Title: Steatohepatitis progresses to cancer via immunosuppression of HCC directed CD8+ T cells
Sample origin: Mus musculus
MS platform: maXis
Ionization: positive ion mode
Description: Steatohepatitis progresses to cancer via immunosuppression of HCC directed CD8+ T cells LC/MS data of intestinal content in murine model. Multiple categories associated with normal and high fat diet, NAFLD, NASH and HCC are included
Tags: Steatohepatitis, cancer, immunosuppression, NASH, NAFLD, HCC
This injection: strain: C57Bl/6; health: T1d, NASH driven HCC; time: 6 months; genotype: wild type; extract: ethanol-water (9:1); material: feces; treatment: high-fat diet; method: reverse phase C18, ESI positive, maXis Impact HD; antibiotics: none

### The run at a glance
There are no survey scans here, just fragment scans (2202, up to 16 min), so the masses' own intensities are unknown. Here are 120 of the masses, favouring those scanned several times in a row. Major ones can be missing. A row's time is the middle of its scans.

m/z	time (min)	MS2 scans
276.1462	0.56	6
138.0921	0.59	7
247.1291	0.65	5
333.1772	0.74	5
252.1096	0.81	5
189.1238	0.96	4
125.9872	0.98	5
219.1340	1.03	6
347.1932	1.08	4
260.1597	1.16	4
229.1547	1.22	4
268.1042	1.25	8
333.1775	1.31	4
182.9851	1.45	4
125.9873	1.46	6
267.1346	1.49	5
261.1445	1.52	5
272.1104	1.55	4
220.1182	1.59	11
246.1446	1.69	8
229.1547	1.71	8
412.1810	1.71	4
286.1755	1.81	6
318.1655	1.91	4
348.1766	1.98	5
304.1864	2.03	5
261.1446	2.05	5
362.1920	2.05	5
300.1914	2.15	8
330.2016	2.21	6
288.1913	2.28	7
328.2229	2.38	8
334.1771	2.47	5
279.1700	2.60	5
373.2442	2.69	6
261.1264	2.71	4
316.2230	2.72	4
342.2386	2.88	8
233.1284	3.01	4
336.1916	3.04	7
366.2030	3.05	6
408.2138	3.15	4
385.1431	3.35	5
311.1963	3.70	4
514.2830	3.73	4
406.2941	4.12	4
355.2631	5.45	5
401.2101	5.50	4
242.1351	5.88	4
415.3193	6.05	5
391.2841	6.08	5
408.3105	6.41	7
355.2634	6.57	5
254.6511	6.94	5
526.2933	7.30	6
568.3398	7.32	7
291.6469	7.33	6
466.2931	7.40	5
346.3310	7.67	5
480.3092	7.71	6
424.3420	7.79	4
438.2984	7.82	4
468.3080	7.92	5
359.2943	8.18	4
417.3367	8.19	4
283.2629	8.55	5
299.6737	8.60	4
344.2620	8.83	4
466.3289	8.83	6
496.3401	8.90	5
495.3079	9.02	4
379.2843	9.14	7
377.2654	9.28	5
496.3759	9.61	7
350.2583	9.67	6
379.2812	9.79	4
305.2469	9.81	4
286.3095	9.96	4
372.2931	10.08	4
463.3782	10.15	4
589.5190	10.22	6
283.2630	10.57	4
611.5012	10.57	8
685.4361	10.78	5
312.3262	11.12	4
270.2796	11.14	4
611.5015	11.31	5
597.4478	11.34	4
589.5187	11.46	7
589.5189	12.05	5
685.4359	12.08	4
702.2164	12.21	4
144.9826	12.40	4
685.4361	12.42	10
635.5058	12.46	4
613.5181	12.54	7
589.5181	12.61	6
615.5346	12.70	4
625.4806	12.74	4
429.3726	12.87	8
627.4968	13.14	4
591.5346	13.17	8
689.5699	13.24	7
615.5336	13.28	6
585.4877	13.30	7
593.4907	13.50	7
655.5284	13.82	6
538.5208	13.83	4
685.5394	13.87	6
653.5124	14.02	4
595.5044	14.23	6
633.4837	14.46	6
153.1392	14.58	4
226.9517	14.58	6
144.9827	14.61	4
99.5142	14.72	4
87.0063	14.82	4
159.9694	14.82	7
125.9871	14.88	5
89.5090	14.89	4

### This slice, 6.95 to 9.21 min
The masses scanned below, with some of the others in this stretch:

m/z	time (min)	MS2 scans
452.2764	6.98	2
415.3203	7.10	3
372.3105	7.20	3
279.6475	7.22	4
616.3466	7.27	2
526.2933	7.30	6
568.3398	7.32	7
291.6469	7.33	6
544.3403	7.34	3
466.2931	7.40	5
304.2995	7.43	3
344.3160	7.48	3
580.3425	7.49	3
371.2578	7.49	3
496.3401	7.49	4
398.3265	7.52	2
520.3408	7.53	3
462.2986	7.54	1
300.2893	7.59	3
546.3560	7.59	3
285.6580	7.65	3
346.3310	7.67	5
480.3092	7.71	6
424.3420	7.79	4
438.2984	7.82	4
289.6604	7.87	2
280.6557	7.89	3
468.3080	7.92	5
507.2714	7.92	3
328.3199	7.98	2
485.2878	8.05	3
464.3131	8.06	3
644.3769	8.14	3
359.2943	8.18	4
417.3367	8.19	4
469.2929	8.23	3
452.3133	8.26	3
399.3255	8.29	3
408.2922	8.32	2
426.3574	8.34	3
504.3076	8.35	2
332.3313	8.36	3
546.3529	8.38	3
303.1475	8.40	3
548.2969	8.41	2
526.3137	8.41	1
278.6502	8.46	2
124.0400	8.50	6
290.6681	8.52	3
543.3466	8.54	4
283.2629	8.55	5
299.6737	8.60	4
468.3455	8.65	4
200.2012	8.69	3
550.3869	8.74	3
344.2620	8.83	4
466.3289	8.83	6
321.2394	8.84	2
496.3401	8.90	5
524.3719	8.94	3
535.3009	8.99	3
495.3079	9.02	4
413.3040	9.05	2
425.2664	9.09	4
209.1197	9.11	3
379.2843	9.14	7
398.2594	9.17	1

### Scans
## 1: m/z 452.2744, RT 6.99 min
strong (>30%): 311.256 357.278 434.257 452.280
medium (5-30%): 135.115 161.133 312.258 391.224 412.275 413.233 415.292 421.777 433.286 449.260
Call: Ion formula probably C21H43NO7P+. A better scan would help confirm this.

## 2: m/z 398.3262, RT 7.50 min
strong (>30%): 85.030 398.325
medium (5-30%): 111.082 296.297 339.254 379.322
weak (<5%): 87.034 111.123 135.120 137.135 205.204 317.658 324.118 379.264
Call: Neutral losses: C3H9N to 339.254.

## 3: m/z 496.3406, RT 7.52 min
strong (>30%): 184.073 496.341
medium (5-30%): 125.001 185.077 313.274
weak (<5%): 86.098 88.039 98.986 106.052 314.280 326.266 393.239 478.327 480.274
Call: Ion formula C24H51NO7P+; adduct and structure open. (p = 1.00).
Peak formulas, by exact mass:
m/z 125.001 C2H6O4P+
m/z 184.073 C5H15NO4P+
m/z 313.274 C19H37O3+
m/z 496.341 C24H51NO7P+ (precursor)

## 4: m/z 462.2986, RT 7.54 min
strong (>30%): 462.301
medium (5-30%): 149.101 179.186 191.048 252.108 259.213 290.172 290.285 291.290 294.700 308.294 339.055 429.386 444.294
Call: Ion formula probably C23H45NO6P+. A better scan would help confirm this.

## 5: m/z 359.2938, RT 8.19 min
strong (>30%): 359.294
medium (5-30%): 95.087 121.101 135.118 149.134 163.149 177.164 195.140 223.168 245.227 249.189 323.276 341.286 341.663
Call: Ion formula C24H39O2+; adduct and structure open.

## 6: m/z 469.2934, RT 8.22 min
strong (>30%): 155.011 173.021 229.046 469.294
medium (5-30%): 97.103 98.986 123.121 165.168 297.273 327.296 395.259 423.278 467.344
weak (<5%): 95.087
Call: A weak lead: LPG O-16:1, C22H45O8P, [M+H]+. A better scan would help confirm this. (p = 0.52).
Peak formulas, by exact mass:
m/z 155.011 C3H8O5P+
m/z 173.021 C3H10O6P+
m/z 395.259 C19H40O6P+ (C3H6O2 lost)
m/z 469.294 C22H46O8P+ (precursor)

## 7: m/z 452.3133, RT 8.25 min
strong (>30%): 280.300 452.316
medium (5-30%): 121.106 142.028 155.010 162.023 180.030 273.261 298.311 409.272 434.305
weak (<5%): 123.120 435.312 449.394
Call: C22H47NO6P+; most likely C22H46NO6P as [M+H]+. No structure assigned. (p = 0.85).
Peak formulas, by exact mass:
m/z 155.010 C3H8O5P+
m/z 280.300 C19H38N+
m/z 298.311 C19H40NO+
m/z 409.272 C20H42O6P+ (C2H5N lost)
m/z 434.305 C22H45NO5P+ (H2O lost)
m/z 452.316 C22H47NO6P+ (precursor)

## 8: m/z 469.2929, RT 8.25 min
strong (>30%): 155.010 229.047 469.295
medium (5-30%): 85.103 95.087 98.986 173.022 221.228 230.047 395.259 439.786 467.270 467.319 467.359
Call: A weak lead: LPG O-16:1, C22H45O8P, [M+H]+. A better scan would help confirm this. (p = 0.54).
Peak formulas, by exact mass:
m/z 155.010 C3H8O5P+
m/z 173.022 C3H10O6P+
m/z 229.047 C6H14O7P+
m/z 395.259 C19H40O6P+ (C3H6O2 lost)
m/z 469.295 C22H46O8P+ (precursor)

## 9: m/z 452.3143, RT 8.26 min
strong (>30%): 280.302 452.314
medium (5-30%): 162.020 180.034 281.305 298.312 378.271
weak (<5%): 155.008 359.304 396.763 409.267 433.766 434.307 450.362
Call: Ion formula probably C22H47NO6P+. A better scan would help confirm this. (p = 0.81).
Peak formulas, by exact mass:
m/z 280.302 C19H38N+
m/z 298.312 C19H40NO+
m/z 452.314 C22H47NO6P+ (precursor)

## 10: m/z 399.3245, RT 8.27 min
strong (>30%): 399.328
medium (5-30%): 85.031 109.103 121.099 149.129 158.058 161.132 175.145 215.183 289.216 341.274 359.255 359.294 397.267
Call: Ion formula probably C27H43O2+. A better scan would help confirm this.

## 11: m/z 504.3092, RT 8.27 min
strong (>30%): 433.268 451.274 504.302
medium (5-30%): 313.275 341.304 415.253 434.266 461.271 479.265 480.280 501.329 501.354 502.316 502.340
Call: No confident match or formula.

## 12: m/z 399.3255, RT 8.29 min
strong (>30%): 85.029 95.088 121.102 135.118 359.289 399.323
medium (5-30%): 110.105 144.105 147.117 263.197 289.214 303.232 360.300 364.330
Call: Small ions: 147.117 C11H15+, 135.118 C10H15+, 121.102 C9H13+, 85.029 C4H5O2+.

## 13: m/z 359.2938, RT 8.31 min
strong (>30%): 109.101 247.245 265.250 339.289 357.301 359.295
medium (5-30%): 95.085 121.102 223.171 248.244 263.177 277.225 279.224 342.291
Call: Ion formula C24H39O2+; adduct and structure open. A better scan would help confirm this. Some main peaks are unassigned, so the spectrum may be mixed.

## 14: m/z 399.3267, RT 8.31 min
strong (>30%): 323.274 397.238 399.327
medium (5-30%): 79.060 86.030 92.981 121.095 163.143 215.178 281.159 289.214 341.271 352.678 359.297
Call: Ion formula C27H43O2+; adduct and structure open. A better scan would help confirm this. Some main peaks are unassigned, so the spectrum may be mixed.

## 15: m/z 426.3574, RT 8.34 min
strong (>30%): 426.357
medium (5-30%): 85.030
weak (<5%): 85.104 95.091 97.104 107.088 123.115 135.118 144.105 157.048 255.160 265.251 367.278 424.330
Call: Ion formula C25H48NO4+; adduct and structure open. A better scan would help confirm this.

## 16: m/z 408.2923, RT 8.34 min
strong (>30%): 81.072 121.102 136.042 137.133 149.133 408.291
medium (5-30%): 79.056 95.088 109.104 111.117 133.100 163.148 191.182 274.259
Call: Ion formula C24H42NO2S+; adduct and structure open. A better scan would help confirm this.

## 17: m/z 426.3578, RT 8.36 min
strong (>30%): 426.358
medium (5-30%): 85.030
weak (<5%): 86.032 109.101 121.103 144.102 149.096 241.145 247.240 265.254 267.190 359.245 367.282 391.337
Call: Ion formula C25H48NO4+; adduct and structure open. A better scan would help confirm this.

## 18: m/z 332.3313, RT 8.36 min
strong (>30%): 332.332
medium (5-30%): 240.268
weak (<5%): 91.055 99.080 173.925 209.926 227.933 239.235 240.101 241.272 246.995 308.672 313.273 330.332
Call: [M]+ of C23H42N; a weak lead is Benzyl-dimethyl-tetradecylammonium, CCCCCCCCCCCCCC[N+](C)(C)Cc1ccccc1 or something close to it. (p = 0.58).
Peak formulas, by exact mass:
m/z 91.055 C7H7+
m/z 240.268 C16H34N+ (C7H8 lost)
m/z 332.332 C23H42N+ (precursor)

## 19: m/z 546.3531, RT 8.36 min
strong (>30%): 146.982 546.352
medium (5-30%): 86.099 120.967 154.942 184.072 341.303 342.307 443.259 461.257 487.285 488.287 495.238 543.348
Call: Ion formula C26H54NNaO7P+; adduct and structure open. A better scan would help confirm this.

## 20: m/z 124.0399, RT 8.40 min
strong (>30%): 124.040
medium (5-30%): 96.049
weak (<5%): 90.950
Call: Ion formula C6H6NO2+; adduct and structure open. A better scan would help confirm this.

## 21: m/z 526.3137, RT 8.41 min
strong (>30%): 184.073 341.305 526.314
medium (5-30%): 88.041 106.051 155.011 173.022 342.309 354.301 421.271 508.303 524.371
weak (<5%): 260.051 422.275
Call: Likely the lipid LPS 18:0 (C24H48NO9P, [M+H]+). (p = 0.77).
Peak formulas, by exact mass:
m/z 155.011 C3H8O5P+
m/z 173.022 C3H10O6P+
m/z 184.073 C5H15NO4P+
m/z 341.305 C21H41O3+
m/z 354.301 C21H40NO3+
m/z 421.271 C21H42O6P+
m/z 508.303 C24H47NO8P+ (H2O lost)
m/z 526.314 C24H49NO9P+ (precursor)

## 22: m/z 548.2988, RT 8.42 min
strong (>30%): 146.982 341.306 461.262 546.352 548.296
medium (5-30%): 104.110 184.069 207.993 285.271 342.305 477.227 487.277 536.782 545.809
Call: Elutes with scan 21, and together they fit one molecule, C24H48NO9P, as [M+H]+ there and [M+Na]+ here. So this ion is probably C24H48NNaO9P+.

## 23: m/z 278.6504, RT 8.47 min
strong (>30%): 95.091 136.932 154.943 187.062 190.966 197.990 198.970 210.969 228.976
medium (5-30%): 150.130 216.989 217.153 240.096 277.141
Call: Reads as inorganic or metal-containing ion. A better scan would help confirm this. (p = 0.78)

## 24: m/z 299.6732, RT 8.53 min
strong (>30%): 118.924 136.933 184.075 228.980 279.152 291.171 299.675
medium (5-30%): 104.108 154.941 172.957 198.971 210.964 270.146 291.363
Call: Unassigned.

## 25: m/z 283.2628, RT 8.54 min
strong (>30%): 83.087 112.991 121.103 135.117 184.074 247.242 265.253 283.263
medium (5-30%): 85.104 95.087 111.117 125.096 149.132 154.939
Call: Neutral losses: H2O to 265.253, 2 H2O to 247.242. Small ions: 125.096 C8H13O+, 111.117 C8H15+.

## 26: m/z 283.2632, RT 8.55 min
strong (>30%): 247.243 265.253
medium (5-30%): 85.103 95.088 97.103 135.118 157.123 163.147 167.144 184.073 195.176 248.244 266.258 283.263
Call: Ion formula C18H35O2+; adduct and structure open. A better scan would help confirm this.

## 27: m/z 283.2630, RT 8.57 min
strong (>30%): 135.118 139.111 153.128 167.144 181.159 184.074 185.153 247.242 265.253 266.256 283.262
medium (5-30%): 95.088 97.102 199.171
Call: Tentative formulas, best first: C18H35O2+, score 0.96. Top candidate: [M+H]+ of C18H34O2. Under C18H35O2+: assigned ions: 265.253 C18H33O+, 247.242 C18H31+, 199.171 C12H23O2+, 185.153 C11H21O2+, 181.159 C12H21O+, 167.144 C11H19O+, 153.128 C10H17O+, 139.111 C9H15O+, 135.118 C10H15+, 97.102 C7H13+. Neutral losses: H2O to 265.253, 2 H2O to 247.242.

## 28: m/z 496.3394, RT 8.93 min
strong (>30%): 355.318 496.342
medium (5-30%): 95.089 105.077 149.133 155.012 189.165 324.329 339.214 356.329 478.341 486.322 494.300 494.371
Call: Ion formula probably C24H51NO7P+.

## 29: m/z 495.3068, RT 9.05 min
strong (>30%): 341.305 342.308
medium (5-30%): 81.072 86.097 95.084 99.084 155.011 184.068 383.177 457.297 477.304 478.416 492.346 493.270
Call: Small ions: 86.097 C5H12N+. Often a marker: 86.097 (leucine or isoleucine immonium); isomers are possible.

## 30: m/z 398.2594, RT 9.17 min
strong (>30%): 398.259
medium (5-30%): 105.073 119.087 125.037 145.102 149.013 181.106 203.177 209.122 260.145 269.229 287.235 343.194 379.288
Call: Small ions: 145.102 C11H13+.

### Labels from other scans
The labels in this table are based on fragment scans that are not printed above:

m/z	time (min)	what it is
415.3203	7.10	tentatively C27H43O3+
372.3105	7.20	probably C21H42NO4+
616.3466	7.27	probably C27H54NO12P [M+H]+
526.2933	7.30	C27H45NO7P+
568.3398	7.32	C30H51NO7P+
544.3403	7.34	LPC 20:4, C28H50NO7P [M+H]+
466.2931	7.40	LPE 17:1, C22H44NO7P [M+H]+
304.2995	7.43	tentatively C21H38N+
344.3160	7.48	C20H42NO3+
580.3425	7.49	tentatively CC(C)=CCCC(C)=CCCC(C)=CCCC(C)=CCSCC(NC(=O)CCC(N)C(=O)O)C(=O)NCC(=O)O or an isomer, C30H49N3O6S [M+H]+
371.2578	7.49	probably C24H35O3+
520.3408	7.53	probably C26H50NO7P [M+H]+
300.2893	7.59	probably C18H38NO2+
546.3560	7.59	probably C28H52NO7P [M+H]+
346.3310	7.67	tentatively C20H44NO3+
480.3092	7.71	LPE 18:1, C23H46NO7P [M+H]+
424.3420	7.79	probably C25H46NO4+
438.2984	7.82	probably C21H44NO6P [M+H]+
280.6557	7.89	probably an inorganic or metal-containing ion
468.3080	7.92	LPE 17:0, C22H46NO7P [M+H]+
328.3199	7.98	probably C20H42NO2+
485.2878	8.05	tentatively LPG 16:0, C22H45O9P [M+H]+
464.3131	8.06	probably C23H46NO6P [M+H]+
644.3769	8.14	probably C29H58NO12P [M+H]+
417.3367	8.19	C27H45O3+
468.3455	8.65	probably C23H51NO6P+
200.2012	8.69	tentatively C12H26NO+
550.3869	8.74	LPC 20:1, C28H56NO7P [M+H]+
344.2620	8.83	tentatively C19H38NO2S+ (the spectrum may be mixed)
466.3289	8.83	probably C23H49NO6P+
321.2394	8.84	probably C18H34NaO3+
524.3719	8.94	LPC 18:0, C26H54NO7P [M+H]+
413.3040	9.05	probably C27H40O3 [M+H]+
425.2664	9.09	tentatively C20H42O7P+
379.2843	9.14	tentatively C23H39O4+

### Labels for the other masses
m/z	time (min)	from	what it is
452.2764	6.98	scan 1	tentatively C21H43NO7P+
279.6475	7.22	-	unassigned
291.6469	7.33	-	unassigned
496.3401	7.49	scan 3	C24H51NO7P+
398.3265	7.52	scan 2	unassigned
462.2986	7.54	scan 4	tentatively C23H45NO6P+
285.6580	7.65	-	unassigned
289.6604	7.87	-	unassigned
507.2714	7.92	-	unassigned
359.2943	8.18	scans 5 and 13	probably C24H39O2+
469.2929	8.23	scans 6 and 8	tentatively LPG O-16:1, C22H45O8P [M+H]+
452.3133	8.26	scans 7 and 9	probably C22H46NO6P [M+H]+
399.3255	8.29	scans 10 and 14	tentatively C27H43O2+
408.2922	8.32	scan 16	probably C24H42NO2S+
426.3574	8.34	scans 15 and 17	probably C25H48NO4+
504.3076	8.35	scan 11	unassigned
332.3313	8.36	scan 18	tentatively Benzyl-dimethyl-tetradecylammonium or an isomer, C23H42N [M]+, usually a lab contaminant
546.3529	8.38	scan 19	probably C26H54NNaO7P+
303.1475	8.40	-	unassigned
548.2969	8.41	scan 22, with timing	probably [M+Na]+ of the molecule that gives 526.3137 (likely LPS 18:0)
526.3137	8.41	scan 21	likely LPS 18:0, C24H48NO9P [M+H]+
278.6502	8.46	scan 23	probably an inorganic or metal-containing ion
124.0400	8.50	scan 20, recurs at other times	probably C6H6NO2+ (perhaps background, or a peak's tail)
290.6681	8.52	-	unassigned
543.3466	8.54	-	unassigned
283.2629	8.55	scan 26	probably C18H35O2+
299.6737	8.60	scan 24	unassigned
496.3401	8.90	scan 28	tentatively C24H51NO7P+
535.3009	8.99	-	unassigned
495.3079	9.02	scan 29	unassigned
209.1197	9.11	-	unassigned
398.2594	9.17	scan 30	unassigned

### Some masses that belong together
- At 8.41 min, 2 masses probably come from one molecule, likely LPS 18:0 (C24H48NO9P): 526.3137 [M+H]+ and 548.2969 [M+Na]+.